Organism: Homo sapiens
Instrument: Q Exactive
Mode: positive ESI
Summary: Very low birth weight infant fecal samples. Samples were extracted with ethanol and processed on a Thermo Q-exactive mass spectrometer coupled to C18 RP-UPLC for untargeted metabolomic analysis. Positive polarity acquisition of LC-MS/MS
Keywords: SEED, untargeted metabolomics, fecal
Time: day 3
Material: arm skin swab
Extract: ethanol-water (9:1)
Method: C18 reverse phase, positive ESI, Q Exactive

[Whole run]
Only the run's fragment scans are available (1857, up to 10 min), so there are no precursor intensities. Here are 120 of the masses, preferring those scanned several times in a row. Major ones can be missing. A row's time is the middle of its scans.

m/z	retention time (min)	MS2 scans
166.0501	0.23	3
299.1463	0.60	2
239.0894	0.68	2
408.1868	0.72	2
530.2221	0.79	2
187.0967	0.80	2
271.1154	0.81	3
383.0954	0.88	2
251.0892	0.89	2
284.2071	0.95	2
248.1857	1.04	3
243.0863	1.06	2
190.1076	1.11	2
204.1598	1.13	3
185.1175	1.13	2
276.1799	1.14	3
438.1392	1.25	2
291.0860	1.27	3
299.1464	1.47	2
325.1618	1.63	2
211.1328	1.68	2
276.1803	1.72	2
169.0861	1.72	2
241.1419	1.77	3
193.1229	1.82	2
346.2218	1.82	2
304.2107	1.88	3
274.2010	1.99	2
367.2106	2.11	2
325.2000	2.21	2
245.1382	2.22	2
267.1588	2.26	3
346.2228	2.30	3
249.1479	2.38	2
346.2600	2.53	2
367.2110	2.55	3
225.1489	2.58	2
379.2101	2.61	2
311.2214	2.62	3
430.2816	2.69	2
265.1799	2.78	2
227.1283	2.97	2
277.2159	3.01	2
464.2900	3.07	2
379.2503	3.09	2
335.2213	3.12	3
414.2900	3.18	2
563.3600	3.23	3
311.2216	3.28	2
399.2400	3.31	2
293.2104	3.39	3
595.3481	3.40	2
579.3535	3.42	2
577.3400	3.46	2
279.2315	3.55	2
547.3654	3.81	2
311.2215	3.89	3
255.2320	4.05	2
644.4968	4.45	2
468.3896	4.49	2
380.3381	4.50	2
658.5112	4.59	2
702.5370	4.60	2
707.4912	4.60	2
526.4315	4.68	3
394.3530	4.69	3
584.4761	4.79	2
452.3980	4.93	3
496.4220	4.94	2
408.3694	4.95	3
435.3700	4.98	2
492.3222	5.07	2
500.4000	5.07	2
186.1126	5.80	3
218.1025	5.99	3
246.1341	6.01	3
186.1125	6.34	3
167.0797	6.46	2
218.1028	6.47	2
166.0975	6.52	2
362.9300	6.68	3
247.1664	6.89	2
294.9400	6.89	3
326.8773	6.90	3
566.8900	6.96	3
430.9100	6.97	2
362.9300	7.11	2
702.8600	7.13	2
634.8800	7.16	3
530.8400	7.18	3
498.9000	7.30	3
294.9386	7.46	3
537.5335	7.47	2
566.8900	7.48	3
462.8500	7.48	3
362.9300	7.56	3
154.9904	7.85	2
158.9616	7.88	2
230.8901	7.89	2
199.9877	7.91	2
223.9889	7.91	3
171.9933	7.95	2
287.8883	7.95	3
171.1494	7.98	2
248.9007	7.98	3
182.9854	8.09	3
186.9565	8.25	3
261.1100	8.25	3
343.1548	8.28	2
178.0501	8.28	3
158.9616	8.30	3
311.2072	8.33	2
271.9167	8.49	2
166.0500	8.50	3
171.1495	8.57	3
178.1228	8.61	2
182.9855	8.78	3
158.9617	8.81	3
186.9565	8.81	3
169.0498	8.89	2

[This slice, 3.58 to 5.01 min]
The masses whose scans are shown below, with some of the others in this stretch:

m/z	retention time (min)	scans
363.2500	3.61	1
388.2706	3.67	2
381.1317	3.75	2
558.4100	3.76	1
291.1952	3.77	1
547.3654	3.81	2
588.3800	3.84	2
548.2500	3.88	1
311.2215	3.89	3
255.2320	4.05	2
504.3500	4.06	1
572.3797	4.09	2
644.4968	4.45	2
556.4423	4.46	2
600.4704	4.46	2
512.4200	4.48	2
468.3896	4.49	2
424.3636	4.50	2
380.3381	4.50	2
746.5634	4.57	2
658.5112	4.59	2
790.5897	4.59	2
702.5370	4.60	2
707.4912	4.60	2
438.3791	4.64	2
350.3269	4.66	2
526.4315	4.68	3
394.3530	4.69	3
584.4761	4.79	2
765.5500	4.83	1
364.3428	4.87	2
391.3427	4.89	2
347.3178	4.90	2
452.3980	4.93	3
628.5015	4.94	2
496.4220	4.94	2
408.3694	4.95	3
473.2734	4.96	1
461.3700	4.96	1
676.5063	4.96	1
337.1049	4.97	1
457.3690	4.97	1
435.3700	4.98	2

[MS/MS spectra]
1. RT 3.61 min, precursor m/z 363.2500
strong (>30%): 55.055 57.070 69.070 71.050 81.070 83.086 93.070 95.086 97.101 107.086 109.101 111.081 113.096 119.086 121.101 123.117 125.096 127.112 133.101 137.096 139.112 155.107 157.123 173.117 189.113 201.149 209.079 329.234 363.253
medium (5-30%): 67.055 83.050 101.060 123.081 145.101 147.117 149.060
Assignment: Best ion formula, uncertain: C20H36NaO4+. This ion alone may not settle the call.

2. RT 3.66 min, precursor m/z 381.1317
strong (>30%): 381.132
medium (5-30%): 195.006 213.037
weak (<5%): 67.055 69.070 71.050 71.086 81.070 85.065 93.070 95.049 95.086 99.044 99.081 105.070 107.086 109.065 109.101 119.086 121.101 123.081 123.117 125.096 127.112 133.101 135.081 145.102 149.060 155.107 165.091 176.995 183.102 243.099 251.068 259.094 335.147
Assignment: C20H22NaO6+; most likely C20H22O6 as [M+Na]+. No structure assigned.
Structure candidates for C20H22O6 [M+Na]+, most likely first: 0.26 Triethylene glycol dibenzoate, O=C(OCCOCCOCCOC(=O)c1ccccc1)c1ccccc1; 0.03 O=Cc1ccccc1OCCOCCOCCOc1ccccc1C=O; 0.71 none of these

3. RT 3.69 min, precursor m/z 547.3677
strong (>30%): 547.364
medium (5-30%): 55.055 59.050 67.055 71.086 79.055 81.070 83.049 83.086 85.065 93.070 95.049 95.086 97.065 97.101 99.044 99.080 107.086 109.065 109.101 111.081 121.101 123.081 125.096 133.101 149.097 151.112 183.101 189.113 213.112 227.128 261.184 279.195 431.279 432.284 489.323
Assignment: By mass alone: 109.101 C8H13+, 107.086 C8H11+, 97.101 C7H13+, 95.086 C7H11+, 81.070 C6H9+. No confident formula. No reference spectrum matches.

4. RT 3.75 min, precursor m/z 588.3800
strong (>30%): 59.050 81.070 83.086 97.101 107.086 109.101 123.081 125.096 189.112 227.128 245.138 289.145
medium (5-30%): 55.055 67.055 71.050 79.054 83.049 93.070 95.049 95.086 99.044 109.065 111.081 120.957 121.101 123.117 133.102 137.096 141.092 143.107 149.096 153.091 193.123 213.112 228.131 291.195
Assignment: By mass alone: 107.086 C8H11+, 97.101 C7H13+, 83.086 C6H11+, 81.070 C6H9+, 59.050 C3H7O+. Tentative formulas, best first: C34H55NO5P+ 0.08. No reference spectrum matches.

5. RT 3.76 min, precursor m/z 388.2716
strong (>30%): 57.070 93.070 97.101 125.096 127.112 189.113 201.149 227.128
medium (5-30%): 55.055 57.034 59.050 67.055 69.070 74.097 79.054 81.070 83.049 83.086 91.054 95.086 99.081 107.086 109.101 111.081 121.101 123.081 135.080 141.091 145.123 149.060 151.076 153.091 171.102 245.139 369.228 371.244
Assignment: Losses from the precursor: NH3 to 371.244. Best ion formula, uncertain: C20H38NO6+.

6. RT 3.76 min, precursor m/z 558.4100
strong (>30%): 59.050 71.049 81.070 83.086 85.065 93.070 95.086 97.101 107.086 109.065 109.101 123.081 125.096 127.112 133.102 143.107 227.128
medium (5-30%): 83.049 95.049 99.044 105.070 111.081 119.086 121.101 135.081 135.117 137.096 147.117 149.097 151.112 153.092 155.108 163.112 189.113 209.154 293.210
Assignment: By mass alone: 109.101 C8H13+, 107.086 C8H11+, 95.086 C7H11+, 81.070 C6H9+, 59.050 C3H7O+. No confident formula. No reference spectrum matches.

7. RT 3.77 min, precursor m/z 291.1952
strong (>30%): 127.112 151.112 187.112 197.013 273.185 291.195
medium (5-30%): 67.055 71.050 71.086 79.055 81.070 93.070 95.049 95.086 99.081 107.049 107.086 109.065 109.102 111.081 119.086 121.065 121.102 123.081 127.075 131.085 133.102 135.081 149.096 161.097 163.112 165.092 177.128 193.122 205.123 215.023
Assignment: Losses from the precursor: H2O to 273.185. A weak lead: FA 18:4;O2, C18H28O4, [M+H-H2O]+.

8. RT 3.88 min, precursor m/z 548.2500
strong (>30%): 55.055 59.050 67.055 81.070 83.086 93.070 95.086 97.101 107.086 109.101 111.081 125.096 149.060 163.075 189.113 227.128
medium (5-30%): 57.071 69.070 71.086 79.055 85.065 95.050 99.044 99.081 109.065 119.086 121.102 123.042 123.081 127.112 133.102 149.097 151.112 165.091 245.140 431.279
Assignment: By mass alone: 109.101 C8H13+, 107.086 C8H11+, 97.101 C7H13+, 95.086 C7H11+, 81.070 C6H9+. Tentative formulas, best first: C28H38NO10+ 0.25. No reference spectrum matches.

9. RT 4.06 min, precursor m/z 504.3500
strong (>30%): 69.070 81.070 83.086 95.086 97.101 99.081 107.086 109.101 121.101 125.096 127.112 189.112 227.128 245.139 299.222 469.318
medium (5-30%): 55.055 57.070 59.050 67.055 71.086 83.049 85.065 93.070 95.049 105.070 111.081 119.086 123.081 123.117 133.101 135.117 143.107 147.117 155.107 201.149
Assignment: Best ion formula, uncertain: C26H50NO8+.

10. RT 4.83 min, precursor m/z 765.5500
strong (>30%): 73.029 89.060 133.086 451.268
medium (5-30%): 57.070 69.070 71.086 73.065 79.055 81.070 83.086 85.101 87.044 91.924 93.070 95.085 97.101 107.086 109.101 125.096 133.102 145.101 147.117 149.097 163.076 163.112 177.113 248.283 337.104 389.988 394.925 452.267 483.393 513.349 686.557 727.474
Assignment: By mass alone: 89.060 C4H9O2+, 87.044 C4H7O2+, 73.029 C3H5O2+, 71.086 C5H11+, 57.070 C4H9+. Possible markers: 89.060 (polyethylene glycol unit). No confident formula. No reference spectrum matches.

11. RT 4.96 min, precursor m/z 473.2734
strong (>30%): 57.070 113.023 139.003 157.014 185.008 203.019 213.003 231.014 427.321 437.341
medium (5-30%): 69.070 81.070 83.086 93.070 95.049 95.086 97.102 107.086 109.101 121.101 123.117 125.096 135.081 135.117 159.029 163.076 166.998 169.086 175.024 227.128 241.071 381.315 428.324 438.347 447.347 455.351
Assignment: C24H41O9+; most likely C24H40O9 as [M+H]+. No structure assigned.

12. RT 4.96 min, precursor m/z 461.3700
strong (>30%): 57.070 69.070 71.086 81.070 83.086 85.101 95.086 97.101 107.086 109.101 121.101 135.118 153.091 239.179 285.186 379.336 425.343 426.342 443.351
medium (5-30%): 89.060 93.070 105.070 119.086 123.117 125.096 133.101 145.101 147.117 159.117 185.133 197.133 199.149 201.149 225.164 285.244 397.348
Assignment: By mass alone: 95.086 C7H11+, 83.086 C6H11+, 81.070 C6H9+, 71.086 C5H11+, 57.070 C4H9+. No confident formula. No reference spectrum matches.

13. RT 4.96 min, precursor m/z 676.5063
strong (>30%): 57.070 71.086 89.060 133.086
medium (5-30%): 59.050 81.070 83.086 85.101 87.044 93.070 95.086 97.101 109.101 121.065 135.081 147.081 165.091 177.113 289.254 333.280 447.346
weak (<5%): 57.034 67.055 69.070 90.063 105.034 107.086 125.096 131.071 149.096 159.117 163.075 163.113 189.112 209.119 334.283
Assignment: By mass alone: 89.060 C4H9O2+, 87.044 C4H7O2+, 85.101 C6H13+, 71.086 C5H11+, 57.070 C4H9+. Possible markers: 89.060 (polyethylene glycol unit). No confident formula. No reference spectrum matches.

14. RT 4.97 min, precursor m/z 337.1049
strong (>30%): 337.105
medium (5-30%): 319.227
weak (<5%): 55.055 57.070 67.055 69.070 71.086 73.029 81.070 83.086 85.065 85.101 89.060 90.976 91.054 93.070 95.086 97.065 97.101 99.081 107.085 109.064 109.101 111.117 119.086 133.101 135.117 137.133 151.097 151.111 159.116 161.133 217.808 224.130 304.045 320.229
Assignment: C18H18NaO5+; most likely C18H18O5 as [M+Na]+. No structure assigned.

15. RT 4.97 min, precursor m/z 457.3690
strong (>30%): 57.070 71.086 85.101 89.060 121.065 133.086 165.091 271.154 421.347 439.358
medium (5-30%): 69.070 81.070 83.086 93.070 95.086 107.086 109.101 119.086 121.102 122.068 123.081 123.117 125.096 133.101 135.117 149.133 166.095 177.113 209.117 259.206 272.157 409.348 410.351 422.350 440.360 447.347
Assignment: Losses from the precursor: H2O to 439.358, 2 H2O to 421.347. Best ion formula, uncertain: C30H49O3+. A better scan would help confirm this.

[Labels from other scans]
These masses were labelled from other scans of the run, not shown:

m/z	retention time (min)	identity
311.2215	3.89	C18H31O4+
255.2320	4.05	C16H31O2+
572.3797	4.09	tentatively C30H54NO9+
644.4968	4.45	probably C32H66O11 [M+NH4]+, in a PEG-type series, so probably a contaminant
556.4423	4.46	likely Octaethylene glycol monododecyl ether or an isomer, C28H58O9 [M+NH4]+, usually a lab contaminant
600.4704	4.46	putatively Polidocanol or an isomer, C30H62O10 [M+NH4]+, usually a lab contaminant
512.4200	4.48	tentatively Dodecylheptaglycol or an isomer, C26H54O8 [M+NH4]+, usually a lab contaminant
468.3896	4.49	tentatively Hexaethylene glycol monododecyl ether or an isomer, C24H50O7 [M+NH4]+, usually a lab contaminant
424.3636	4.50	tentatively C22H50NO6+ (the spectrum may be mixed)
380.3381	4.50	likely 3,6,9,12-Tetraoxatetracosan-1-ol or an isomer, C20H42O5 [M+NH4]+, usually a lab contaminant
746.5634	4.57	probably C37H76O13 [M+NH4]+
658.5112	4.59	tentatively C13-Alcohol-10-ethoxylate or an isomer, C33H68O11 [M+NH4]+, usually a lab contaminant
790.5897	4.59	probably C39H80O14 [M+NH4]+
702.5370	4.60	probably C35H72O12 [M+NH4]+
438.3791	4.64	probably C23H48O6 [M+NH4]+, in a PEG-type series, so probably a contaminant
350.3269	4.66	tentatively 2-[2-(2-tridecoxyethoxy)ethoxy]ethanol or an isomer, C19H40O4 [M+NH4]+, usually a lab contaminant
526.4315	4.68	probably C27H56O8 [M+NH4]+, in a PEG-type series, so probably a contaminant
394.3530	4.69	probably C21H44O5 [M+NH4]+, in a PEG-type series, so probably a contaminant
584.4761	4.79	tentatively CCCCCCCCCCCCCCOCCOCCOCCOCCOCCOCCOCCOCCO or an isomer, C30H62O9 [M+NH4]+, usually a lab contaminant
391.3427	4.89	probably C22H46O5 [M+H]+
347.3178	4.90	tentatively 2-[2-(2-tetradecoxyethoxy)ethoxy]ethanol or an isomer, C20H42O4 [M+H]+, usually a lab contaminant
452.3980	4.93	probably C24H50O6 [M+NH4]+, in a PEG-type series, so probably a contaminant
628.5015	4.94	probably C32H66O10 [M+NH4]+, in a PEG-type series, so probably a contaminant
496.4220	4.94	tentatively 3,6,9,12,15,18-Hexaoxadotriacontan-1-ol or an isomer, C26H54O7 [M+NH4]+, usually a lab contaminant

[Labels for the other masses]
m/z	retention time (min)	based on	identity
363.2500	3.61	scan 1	tentatively C20H36NaO4+
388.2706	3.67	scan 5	tentatively C20H38NO6+
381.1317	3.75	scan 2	probably C20H22O6 [M+Na]+
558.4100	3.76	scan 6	unknown
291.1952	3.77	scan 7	tentatively FA 18:4;O2, C18H28O4 [M+H-H2O]+
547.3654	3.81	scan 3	unknown
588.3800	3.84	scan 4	unknown
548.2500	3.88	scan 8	unknown
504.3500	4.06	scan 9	tentatively C26H50NO8+
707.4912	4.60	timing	probably [M+Na]+ of the molecule that gives 702.5370 (C35H72O12)
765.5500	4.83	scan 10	unknown
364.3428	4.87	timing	probably [M+NH4]+ of the molecule that gives 347.3178 (tentatively 2-[2-(2-tetradecoxyethoxy)ethoxy]ethanol or an isomer), usually a lab contaminant
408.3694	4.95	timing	probably [M+NH4]+ of the molecule that gives 391.3427 (C22H46O5)
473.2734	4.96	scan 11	probably C24H40O9 [M+H]+
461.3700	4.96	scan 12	unknown
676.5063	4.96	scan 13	unknown
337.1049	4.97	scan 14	probably C18H18O5 [M+Na]+
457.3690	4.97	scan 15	tentatively C30H49O3+
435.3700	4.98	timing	probably [M+H]+ of the molecule that gives 452.3980 (C24H50O6), in a PEG-type series, so probably a contaminant

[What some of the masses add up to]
- At 4.60 min, 2 masses probably come from one molecule, C35H72O12: 702.5370 [M+NH4]+ and 707.4912 [M+Na]+.
- At 4.89 min, 2 masses probably come from one molecule, C22H46O5: 391.3427 [M+H]+ and 408.3694 [M+NH4]+.
- At 4.90 min, 2 masses probably come from one molecule, tentatively 2-[2-(2-tetradecoxyethoxy)ethoxy]ethanol or an isomer (C20H42O4), usually a lab contaminant: 347.3178 [M+H]+ and 364.3428 [M+NH4]+.
- At 4.93 min, 2 masses probably come from one molecule, C24H50O6, in a PEG-type series, so probably a contaminant: 452.3980 [M+NH4]+ and 435.3700 [M+H]+.